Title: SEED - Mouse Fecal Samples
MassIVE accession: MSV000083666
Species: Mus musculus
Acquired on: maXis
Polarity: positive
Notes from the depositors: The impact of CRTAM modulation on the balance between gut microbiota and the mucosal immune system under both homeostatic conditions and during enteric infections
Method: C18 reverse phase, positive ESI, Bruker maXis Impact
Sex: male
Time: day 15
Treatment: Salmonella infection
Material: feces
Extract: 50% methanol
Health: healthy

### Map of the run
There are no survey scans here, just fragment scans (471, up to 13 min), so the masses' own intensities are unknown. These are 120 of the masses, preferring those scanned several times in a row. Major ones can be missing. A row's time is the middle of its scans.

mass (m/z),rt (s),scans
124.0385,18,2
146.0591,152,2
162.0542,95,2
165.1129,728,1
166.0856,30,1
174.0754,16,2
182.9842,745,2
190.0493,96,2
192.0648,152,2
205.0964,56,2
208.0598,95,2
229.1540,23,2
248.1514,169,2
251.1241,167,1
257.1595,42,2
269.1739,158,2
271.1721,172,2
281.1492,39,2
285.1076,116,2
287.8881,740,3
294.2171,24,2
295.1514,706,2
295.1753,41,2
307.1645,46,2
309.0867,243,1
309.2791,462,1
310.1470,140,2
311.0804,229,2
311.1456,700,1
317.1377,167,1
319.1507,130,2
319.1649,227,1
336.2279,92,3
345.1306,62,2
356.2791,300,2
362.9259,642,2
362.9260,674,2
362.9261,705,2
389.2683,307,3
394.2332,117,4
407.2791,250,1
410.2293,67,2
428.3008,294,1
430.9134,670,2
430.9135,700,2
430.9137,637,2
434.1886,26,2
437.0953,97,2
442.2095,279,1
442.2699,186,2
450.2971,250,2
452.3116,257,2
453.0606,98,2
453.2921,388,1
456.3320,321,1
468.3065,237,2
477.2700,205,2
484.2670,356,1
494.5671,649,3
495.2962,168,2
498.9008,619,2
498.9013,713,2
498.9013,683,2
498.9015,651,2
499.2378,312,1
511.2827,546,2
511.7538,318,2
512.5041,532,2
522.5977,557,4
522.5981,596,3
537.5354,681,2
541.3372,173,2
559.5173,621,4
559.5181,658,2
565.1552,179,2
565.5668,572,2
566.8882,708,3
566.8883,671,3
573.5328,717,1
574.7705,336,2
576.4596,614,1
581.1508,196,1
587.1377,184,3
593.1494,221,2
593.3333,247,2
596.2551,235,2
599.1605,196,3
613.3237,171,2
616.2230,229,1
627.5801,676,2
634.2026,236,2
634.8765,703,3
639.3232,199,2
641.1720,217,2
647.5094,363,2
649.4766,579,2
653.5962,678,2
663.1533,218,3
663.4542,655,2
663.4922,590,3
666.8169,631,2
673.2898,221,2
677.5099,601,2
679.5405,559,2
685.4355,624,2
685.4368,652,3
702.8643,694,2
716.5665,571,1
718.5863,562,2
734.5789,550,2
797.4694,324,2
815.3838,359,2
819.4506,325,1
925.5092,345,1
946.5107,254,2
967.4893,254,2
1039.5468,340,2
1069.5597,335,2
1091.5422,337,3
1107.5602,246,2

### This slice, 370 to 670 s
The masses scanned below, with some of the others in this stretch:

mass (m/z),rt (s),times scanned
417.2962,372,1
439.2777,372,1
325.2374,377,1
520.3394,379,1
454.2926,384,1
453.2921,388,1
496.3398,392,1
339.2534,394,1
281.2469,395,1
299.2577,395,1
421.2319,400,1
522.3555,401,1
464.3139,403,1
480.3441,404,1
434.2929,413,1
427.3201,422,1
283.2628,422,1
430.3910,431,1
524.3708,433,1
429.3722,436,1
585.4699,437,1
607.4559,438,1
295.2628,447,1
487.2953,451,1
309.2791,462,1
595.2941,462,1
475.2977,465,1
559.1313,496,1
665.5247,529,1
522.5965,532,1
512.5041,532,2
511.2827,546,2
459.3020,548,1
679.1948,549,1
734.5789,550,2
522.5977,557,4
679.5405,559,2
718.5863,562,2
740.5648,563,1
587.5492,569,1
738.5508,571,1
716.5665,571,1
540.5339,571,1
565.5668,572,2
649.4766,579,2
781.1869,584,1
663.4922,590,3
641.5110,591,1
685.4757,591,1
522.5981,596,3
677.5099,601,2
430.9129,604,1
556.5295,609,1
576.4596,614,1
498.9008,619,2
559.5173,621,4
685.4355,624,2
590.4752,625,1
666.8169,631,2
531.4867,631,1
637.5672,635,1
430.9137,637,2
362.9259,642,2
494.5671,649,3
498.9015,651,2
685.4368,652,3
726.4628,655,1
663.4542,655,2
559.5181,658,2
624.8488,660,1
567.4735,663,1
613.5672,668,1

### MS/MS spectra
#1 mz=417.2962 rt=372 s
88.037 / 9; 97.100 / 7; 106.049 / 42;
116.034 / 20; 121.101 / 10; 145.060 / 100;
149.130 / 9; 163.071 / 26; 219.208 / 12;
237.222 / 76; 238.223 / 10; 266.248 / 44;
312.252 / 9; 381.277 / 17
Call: Ion C21H41N2O6+, likely [M+H]+ of C21H40N2O6; structure open. Confidence 0.93. Class: Carboxylic acids and derivatives.
Annotated peaks: 312.252 C18H34NO3+ (loss of C3H7NO3) | 237.222 C16H29O+ (loss of C5H12N2O5) | 219.208 C16H27+ (loss of C5H14N2O6) | 163.071 C5H11N2O4+ | 145.060 C5H9N2O3+ | 121.101 C9H13+ | 116.034 C4H6NO3+ | 106.049 C3H8NO3+ | 97.100 C7H13+
Possible structures for C21H40N2O6 [M+H]+ (probability): CCCCCCCCCCCCCC(O)CC(=O)NCC(=O)NC(CO)C(=O)O (in silico): 13% | CC(C)CCCCCCCCCCC(O)CC(=O)NCC(=O)NC(CO)C(=O)O (in silico): 7% | none of these: 80%

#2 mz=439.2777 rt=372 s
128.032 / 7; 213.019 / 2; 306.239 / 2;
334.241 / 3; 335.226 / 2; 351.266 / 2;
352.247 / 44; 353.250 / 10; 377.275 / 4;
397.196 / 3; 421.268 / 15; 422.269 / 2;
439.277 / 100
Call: Appears at about the same time as scan 1, and the two masses fit one molecule, C21H40N2O6, as [M+H]+ there and [M+Na]+ here. That would make the ion C21H40N2NaO6+.
Annotated peaks: 439.277 C21H40N2NaO6+ (precursor) | 377.275 C20H38N2NaO3+ (loss of CH2O3) | 352.247 C20H34NO4+ | 128.032 C3H7NNaO3+
Possible structures for C21H40N2O6 [M+Na]+ (probability): CCCCCCCCCCCCCC(O)CC(=O)NCC(=O)NC(CO)C(=O)O (in silico): 7% | CC(C)CCCCCCCCCCC(O)CC(=O)NCC(=O)NC(CO)C(=O)O (in silico): 5% | none of these: 88%

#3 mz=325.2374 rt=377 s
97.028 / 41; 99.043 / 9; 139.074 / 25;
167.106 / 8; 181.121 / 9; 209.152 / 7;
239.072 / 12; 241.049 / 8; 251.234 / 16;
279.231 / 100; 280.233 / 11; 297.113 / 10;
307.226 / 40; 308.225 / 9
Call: Ion C19H33O4+, likely [M+H]+ of C19H32O4; structure open. Confidence 0.86.
Annotated peaks: 307.226 C19H31O3+ (loss of H2O) | 279.231 C18H31O2+ (loss of CH2O2) | 251.234 C17H31O+ (loss of C2H2O3) | 209.152 C13H21O2+ (loss of C6H12O2) | 181.121 C11H17O2+ (loss of C8H16O2) | 167.106 C10H15O2+ (loss of C9H18O2) | 139.074 C8H11O2+ (loss of C11H22O2) | 99.043 C5H7O2+ | 97.028 C5H5O2+

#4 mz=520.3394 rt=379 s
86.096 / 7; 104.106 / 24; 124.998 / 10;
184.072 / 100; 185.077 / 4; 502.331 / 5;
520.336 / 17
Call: [M+H]+ of LPC 18:2, C26H50NO7P (rule-based lipid annotation).
Annotated peaks: 520.336 C26H51NO7P+ (precursor) | 184.072 C5H15NO4P+ | 124.998 C2H6O4P+ | 104.106 C5H14NO+ | 86.096 C5H12N+

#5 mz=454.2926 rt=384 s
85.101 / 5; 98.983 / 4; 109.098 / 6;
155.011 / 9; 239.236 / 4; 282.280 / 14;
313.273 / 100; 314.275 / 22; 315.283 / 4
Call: lysophosphatidylethanolamine; LPE 16:0; C21H44NO7P; [M+H]+.
Annotated peaks: 313.273 C19H37O3+ (loss of C2H8NO4P) | 239.236 C16H31O+ | 98.983 H4O4P+ | 85.101 C6H13+

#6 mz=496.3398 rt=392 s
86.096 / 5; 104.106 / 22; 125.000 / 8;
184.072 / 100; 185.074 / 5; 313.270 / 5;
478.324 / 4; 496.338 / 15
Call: Fragments are those of a lysophosphatidylcholine. Mass fits LPC 16:0, C24H50NO7P, as [M+H]+.
Annotated peaks: 496.338 C24H51NO7P+ (precursor) | 478.324 C24H49NO6P+ (loss of H2O) | 313.270 C19H37O3+ (loss of C5H14NO4P) | 184.072 C5H15NO4P+ | 125.000 C2H6O4P+ | 104.106 C5H14NO+ | 86.096 C5H12N+

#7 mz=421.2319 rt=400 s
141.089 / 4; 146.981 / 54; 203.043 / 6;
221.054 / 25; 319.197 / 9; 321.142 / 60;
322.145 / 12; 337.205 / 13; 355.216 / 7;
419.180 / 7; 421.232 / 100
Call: Ion C18H39NaO7P+, likely [M+Na]+ of C18H39O7P; structure open. Confidence 0.97. Class: Organic phosphoric acids and derivatives.
Annotated peaks: 421.232 C18H39NaO7P+ (precursor) | 321.142 C12H27NaO6P+ (loss of C6H12O) | 221.054 C6H15NaO5P+ | 203.043 C6H13NaO4P+ | 146.981 C2H5NaO4P+ | 141.089 C6H14NaO2+
Possible structures for C18H39O7P [M+Na]+ (probability): Tri(butoxyethyl)phosphate, CCCCOCCOP(=O)(OCCOCCCC)OCCOCCCC: 17% | none of these: 83%

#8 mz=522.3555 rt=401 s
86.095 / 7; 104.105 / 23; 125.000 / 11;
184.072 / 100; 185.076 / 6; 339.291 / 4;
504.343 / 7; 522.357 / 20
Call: [M+H]+ of LPC 18:1, C26H52NO7P (rule-based lipid annotation).
Annotated peaks: 522.357 C26H53NO7P+ (precursor) | 504.343 C26H51NO6P+ (loss of H2O) | 184.072 C5H15NO4P+ | 125.000 C2H6O4P+ | 104.105 C5H14NO+ | 86.095 C5H12N+

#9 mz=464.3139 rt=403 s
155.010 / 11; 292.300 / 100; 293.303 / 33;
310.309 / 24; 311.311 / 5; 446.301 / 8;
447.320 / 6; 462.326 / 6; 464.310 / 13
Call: Ion C23H47NO6P+, likely [M+H]+ of C23H46NO6P; structure open. Confidence 0.98. Class: Glycerophospholipids.
Annotated peaks: 464.310 C23H47NO6P+ (precursor) | 446.301 C23H45NO5P+ (loss of H2O) | 310.309 C20H40NO+ (loss of C3H7O5P) | 292.300 C20H38N+ (loss of C3H9O6P) | 155.010 C3H8O5P+
Possible structures for C23H46NO6P [M+H]+ (probability): CCCCCC=CCC=CCCCCCCCCNCCOP(=O)(O)OCC(O)CO (in silico): 14% | none of these: 86%

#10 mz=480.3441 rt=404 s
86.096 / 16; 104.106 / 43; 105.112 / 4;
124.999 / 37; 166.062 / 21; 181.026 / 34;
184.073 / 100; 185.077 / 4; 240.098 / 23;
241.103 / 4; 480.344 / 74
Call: Ion C24H51NO6P+, likely [M+H]+ of C24H50NO6P; structure open. Confidence 0.99. Class: Glycerophospholipids.
Annotated peaks: 480.344 C24H51NO6P+ (precursor) | 240.098 C8H19NO5P+ | 184.073 C5H15NO4P+ | 181.026 C5H10O5P+ | 166.062 C5H13NO3P+ | 124.999 C2H6O4P+ | 104.106 C5H14NO+ | 86.096 C5H12N+

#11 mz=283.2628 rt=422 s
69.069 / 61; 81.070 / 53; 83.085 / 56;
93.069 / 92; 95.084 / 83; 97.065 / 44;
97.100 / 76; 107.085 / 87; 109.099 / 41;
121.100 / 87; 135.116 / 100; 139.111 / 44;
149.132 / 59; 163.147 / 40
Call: Composition C18H35O2+; not identified further. Confidence 1.00. Class: Fatty Acyls.
Annotated peaks: 149.132 C11H17+ | 139.111 C9H15O+ (loss of C9H20O) | 135.116 C10H15+ | 121.100 C9H13+ | 109.099 C8H13+ (loss of C10H22O2) | 107.085 C8H11+ | 97.100 C7H13+ (loss of C11H22O2) | 97.065 C6H9O+ (loss of C12H26O) | 95.084 C7H11+ (loss of C11H24O2) | 93.069 C7H9+ | 83.085 C6H11+ | 81.070 C6H9+ | 69.069 C5H9+

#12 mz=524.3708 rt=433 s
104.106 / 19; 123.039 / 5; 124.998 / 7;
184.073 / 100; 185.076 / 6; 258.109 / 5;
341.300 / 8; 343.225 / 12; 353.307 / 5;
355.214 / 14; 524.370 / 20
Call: [M+H]+ of LPC 18:0, C26H54NO7P (rule-based lipid annotation).
Annotated peaks: 524.370 C26H55NO7P+ (precursor) | 184.073 C5H15NO4P+ | 124.998 C2H6O4P+ | 104.106 C5H14NO+

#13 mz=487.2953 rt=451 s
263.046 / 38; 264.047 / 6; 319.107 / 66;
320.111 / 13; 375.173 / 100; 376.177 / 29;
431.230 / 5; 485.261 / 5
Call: Composition C29H44O4P+; not identified further.

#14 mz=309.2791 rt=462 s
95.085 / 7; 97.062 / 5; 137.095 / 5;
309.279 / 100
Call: Ion C20H37O2+, likely [M+H]+ of C20H36O2; structure open. Confidence 0.74.
Annotated peaks: 309.279 C20H37O2+ (precursor) | 137.095 C9H13O+ (loss of C11H24O) | 95.085 C7H11+

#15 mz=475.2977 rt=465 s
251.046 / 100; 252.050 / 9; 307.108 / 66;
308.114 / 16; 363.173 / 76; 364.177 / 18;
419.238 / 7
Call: Ion C28H44O4P+, likely [M+H]+ of C28H43O4P; structure open. Confidence 0.90. Class: Organic phosphoric acids and derivatives.
Annotated peaks: 307.108 C16H20O4P+ (loss of C12H24)

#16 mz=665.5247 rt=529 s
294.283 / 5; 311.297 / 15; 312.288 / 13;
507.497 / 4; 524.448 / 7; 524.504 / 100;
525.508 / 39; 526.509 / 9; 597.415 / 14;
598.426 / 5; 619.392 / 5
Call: Ion C35H74N2O7P+, likely [M+H]+ of C35H73N2O7P; structure open. Confidence 0.95. Class: Organic phosphoric acids and derivatives.
Annotated peaks: 524.504 C33H66NO3+ (loss of C2H8NO4P) | 312.288 C19H38NO2+

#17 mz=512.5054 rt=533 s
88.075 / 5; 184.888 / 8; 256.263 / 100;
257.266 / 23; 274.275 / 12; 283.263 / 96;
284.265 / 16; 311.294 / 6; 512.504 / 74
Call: Composition C32H66NO3+; not identified further. Confidence 0.99.
Annotated peaks: 512.504 C32H66NO3+ (precursor) | 311.294 C20H39O2+ | 283.263 C18H35O2+ | 256.263 C16H34NO+ | 88.075 C4H10NO+

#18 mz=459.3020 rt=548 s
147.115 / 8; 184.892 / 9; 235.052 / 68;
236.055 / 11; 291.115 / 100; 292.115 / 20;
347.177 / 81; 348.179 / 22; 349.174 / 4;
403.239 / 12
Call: Ion C28H44O3P+, likely [M+H]+ of C28H43O3P; structure open. Confidence 0.91. Class: Benzene and substituted derivatives.
Annotated peaks: 403.239 C24H36O3P+ (loss of C4H8) | 347.177 C20H28O3P+ (loss of C8H16) | 291.115 C16H20O3P+ (loss of C12H24) | 147.115 C11H15+
Possible structures for C28H43O3P [M+H]+ (probability): bis(2,4-ditert-butylphenyl) hydrogen phosphite, CC(C)(C)c1ccc(OP(O)Oc2ccc(C(C)(C)C)cc2C(C)(C)C)c(C(C)(C)C)c1: 49% | bis(3,5-ditert-butylphenyl) hydrogen phosphite, CC(C)(C)c1cc(OP(O)Oc2cc(C(C)(C)C)cc(C(C)(C)C)c2)cc(C(C)(C)C)c1: 3% | bis(3,4-ditert-butylphenyl) hydrogen phosphite, CC(C)(C)c1ccc(OP(O)Oc2ccc(C(C)(C)C)c(C(C)(C)C)c2)cc1C(C)(C)C: 3% | none of these: 45%

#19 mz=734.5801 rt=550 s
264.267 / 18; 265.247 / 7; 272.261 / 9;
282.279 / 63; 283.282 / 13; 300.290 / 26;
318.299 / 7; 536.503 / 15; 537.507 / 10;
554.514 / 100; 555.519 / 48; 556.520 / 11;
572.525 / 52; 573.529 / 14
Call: Ion C40H80NO10+, likely [M+H]+ of C40H79NO10; structure open. Confidence 0.97. Class: Sphingolipids.
Annotated peaks: 572.525 C34H70NO5+ (loss of C6H10O5) | 554.514 C34H68NO4+ (loss of C6H12O6) | 536.503 C34H66NO3+ (loss of C6H14O7) | 318.299 C18H40NO3+ | 282.279 C18H36NO+ | 264.267 C18H34N+

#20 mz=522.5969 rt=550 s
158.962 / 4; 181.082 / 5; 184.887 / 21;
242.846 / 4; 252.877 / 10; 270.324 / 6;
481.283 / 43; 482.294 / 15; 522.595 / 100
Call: Ion formula probably C36H76N+. A better scan would help confirm this.

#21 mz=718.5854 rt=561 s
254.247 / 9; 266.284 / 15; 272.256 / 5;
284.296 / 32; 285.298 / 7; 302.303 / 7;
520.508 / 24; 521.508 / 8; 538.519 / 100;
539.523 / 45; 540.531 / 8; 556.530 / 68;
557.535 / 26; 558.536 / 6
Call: Probably HexCer 34:0;O3, C40H79NO9, as [M+H]+. Confidence 0.76.
Annotated peaks: 556.530 C34H70NO4+ (loss of C6H10O5) | 540.531 C34H70NO3+ (loss of C6H10O6) | 538.519 C34H68NO3+ (loss of C6H12O6) | 521.508 C38H65+ | 520.508 C34H66NO2+ (loss of C6H14O7) | 302.303 C18H40NO2+ | 272.256 C16H34NO2+ | 266.284 C18H36N+ | 254.247 C16H32NO+

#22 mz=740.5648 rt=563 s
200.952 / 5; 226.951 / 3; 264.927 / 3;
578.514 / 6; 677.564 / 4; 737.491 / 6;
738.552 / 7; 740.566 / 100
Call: Appears at about the same time as scan 21, and together they fit one molecule, C40H79NO9, as [M+H]+ there and [M+Na]+ here. That would make the ion C40H79NNaO9+.

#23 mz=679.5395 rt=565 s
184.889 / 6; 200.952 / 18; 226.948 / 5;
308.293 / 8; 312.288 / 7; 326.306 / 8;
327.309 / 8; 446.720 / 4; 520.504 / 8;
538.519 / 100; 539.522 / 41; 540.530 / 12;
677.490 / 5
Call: Probably PE-Cer 34:0;O3, C36H75N2O7P, as [M+H]+. Confidence 0.89.
Annotated peaks: 540.530 C34H70NO3+ (loss of C2H6NO4P) | 538.519 C34H68NO3+ (loss of C2H8NO4P) | 520.504 C34H66NO2+ | 312.288 C19H38NO2+ | 308.293 C20H38NO+

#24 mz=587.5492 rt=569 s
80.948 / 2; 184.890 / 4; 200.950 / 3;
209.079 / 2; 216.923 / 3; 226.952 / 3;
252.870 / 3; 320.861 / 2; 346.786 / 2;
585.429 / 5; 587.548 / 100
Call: Composition C36H72N2NaO2+; not identified further. Another ion of the same compound would help confirm this.

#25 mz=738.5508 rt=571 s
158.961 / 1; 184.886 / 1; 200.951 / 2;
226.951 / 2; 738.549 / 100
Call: Ion formula probably C40H77NNaO9+. A better scan would help confirm this.

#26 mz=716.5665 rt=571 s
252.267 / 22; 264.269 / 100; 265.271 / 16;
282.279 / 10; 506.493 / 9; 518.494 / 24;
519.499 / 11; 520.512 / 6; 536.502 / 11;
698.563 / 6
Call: Probably HexCer 34:1;O3, C40H77NO9, as [M+H]+. Confidence 0.70.
Annotated peaks: 536.502 C34H66NO3+ (loss of C6H12O6) | 506.493 C33H64NO2+ | 282.279 C18H36NO+ | 264.269 C18H34N+ | 252.267 C17H34N+

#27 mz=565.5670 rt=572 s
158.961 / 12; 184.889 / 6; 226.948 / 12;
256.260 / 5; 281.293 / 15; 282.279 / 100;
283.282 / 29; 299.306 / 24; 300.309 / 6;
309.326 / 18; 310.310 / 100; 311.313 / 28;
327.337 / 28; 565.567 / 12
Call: Likely N-[2-(hexadecanoylamino)ethyl]octadecanamide, CCCCCCCCCCCCCCCCCC(=O)NCCNC(=O)CCCCCCCCCCCCCCC or a close isomer (C36H72N2O2, [M+H]+). Confidence 0.72.
Annotated peaks: 565.567 C36H73N2O2+ (precursor) | 327.337 C20H43N2O+ | 310.310 C20H40NO+ | 309.326 C20H41N2+ | 299.306 C18H39N2O+ | 282.279 C18H36NO+ | 281.293 C18H37N2+ | 256.260 C16H34NO+

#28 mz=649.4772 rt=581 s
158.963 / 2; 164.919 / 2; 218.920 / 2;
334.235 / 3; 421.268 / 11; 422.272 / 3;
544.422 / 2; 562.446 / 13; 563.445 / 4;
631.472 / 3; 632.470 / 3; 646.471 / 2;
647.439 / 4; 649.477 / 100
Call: Ion C35H66N2NaO7+, likely [M+Na]+ of C35H66N2O7; structure open.

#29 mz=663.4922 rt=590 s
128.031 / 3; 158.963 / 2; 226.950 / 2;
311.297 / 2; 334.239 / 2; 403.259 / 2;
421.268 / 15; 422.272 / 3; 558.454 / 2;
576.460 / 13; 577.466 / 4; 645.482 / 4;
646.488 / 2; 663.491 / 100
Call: Composition C36H68N2NaO7+; not identified further.

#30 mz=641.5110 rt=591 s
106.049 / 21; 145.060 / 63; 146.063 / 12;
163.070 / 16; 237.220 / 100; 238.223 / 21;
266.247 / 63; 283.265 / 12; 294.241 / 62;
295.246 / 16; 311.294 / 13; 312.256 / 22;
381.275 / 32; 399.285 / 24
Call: Ion C36H69N2O7+, likely [M+H]+ of C36H68N2O7; structure open. Confidence 0.98. Class: Carboxylic acids and derivatives.
Annotated peaks: 399.285 C21H39N2O5+ | 312.256 C21H32N2+• | 311.294 C20H39O2+ | 294.241 C18H32NO2+ | 266.247 C17H32NO+ | 237.220 C16H29O+ | 163.070 C5H11N2O4+ | 145.060 C5H9N2O3+ | 106.049 C3H8NO3+
Possible structures for C36H68N2O7 [M+H]+ (probability): Topostin D (D640), CCCCCCCCCCCCCC(CC(=O)NCC(=O)NC(CO)C(=O)O)OC(=O)CCCCCCCCCCCC(C)C: 21% | CC(C)CCCCCCCCCCCC(=O)OC(CCCCCCCCCCC(C)C)CC(=O)NCC(=O)NC(CO)C(=O)O: 20% | NAGlySer 15:0/16:0, CCCCCCCCCCCCCCC(=O)OC(CCCCCCCC)CCCCCCC(=O)NCC(=O)NC(CO)C(=O)O: 13% | none of these: 46%

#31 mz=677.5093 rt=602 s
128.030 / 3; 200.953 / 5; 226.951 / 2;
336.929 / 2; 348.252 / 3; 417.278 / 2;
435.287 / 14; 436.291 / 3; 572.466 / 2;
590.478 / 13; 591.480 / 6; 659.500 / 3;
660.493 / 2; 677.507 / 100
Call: Ion C37H70N2NaO7+, likely [M+Na]+ of C37H70N2O7; structure open.

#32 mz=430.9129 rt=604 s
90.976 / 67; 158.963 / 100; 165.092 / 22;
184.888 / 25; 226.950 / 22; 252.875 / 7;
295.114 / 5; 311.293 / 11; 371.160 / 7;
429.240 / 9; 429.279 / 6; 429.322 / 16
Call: Reads as salt cluster ion. Confidence 0.84.

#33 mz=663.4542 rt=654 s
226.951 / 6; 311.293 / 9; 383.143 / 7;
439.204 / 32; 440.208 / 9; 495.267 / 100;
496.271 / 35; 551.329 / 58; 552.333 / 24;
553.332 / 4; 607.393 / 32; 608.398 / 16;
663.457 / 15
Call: C42H63O4P, seen as [M+H]+. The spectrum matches Tris(2,4-di-tert-butylphenyl)phosphate, CC(C)(C)c1ccc(OP(=O)(Oc2ccc(C(C)(C)C)cc2C(C)(C)C)Oc2ccc(C(C)(C)C)cc2C(C)(C)C)c(C(C)(C)C)c1 (MSI level 2). Belongs to Organic acids and derivatives / Organic phosphoric acids and derivatives.
Annotated peaks: 663.457 C42H64O4P+ (precursor) | 608.398 C38H57O4P+• | 551.329 C34H48O4P+ (loss of C8H16) | 439.204 C26H32O4P+

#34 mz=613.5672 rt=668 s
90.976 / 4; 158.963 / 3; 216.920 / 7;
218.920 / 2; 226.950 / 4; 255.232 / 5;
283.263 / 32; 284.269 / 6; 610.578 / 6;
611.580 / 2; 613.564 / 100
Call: Tentative formulas, best first: C40H73N2O2+, score 0.12. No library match.

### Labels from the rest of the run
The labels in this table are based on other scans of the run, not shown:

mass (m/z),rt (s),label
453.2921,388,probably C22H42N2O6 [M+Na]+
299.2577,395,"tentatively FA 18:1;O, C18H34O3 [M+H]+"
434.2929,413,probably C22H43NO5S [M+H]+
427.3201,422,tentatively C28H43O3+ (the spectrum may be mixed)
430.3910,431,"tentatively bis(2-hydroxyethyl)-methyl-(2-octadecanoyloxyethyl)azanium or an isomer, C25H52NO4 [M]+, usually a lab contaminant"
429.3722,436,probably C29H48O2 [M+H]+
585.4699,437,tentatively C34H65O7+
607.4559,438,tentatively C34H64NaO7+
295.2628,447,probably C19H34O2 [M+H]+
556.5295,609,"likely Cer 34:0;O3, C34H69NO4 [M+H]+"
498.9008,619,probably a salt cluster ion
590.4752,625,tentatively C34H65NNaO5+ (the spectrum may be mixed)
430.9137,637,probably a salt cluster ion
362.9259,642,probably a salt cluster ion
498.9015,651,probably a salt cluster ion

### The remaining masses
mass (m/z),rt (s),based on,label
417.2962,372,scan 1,probably C21H40N2O6 [M+H]+
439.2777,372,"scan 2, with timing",probably [M+Na]+ of the molecule that gives 417.2962 (C21H40N2O6)
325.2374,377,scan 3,probably C19H32O4 [M+H]+
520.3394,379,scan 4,"LPC 18:2, C26H50NO7P [M+H]+"
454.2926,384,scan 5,"LPE 16:0, C21H44NO7P [M+H]+"
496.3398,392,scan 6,"LPC 16:0, C24H50NO7P [M+H]+"
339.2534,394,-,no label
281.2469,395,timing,probably [M+H-H2O]+ of the molecule that gives 299.2577 (tentatively FA 18:1;O)
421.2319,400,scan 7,probably C18H39O7P [M+Na]+
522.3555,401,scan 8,"LPC 18:1, C26H52NO7P [M+H]+"
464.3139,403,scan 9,probably C23H46NO6P [M+H]+
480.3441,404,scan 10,probably C24H50NO6P [M+H]+
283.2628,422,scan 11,C18H35O2+
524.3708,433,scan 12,"LPC 18:0, C26H54NO7P [M+H]+"
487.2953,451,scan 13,probably C29H44O4P+
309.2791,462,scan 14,probably C20H36O2 [M+H]+
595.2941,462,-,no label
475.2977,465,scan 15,probably C28H43O4P [M+H]+
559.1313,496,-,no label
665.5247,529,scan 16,probably C35H73N2O7P [M+H]+
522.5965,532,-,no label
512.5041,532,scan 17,C32H66NO3+
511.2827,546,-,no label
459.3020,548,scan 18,probably C28H43O3P [M+H]+
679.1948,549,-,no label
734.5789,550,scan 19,probably C40H79NO10 [M+H]+
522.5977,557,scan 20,tentatively C36H76N+
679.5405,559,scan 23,"likely PE-Cer 34:0;O3, C36H75N2O7P [M+H]+"
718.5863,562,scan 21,"likely HexCer 34:0;O3, C40H79NO9 [M+H]+"
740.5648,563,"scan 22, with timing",probably [M+Na]+ of the molecule that gives 718.5863 (likely HexCer 34:0;O3)
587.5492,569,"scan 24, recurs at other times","probably C36H72N2NaO2+ (perhaps background, or a peak's tail)"
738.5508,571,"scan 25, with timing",probably [M+Na]+ of the molecule that gives 716.5665 (likely HexCer 34:1;O3)
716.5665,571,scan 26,"likely HexCer 34:1;O3, C40H77NO9 [M+H]+"
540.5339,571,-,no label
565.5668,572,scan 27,"likely N-[2-(hexadecanoylamino)ethyl]octadecanamide or an isomer, C36H72N2O2 [M+H]+, usually a lab contaminant"
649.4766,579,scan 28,probably C35H66N2O7 [M+Na]+
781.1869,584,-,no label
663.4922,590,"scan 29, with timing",probably [M+Na]+ of the molecule that gives 641.5110 (C36H68N2O7)
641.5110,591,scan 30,probably C36H68N2O7 [M+H]+
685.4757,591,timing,probably [M+2Na-H]+ of the molecule that gives 641.5110 (C36H68N2O7)
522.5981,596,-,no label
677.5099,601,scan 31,probably C37H70N2O7 [M+Na]+
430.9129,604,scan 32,probably a salt cluster ion
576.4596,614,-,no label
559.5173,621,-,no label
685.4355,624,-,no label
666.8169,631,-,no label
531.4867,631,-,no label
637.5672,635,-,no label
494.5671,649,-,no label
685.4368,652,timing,"probably [M+Na]+ of the molecule that gives 663.4542 (putatively Tris(2,4-di-tert-butylphenyl)phosphate), usually a lab contaminant"
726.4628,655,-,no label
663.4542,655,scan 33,"putatively Tris(2,4-di-tert-butylphenyl)phosphate, C42H63O4P [M+H]+, usually a lab contaminant"
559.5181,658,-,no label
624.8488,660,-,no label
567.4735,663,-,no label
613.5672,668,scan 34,no label

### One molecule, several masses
- At 372 s, 2 masses probably come from one molecule, C21H40N2O6: 417.2962 [M+H]+ and 439.2777 [M+Na]+.
- At 395 s, 2 masses probably come from one molecule, tentatively FA 18:1;O (C18H34O3): 299.2577 [M+H]+ and 281.2469 [M+H-H2O]+.
- At 562 s, 2 masses probably come from one molecule, likely HexCer 34:0;O3 (C40H79NO9): 718.5863 [M+H]+ and 740.5648 [M+Na]+.
- At 571 s, 2 masses probably come from one molecule, likely HexCer 34:1;O3 (C40H77NO9): 716.5665 [M+H]+ and 738.5508 [M+Na]+.
- At 591 s, 3 masses probably come from one molecule, C36H68N2O7: 641.5110 [M+H]+, 663.4922 [M+Na]+ and 685.4757 [M+2Na-H]+.
- At 655 s, 2 masses probably come from one molecule, putatively Tris(2,4-di-tert-butylphenyl)phosphate (C42H63O4P), usually a lab contaminant: 663.4542 [M+H]+ and 685.4368 [M+Na]+.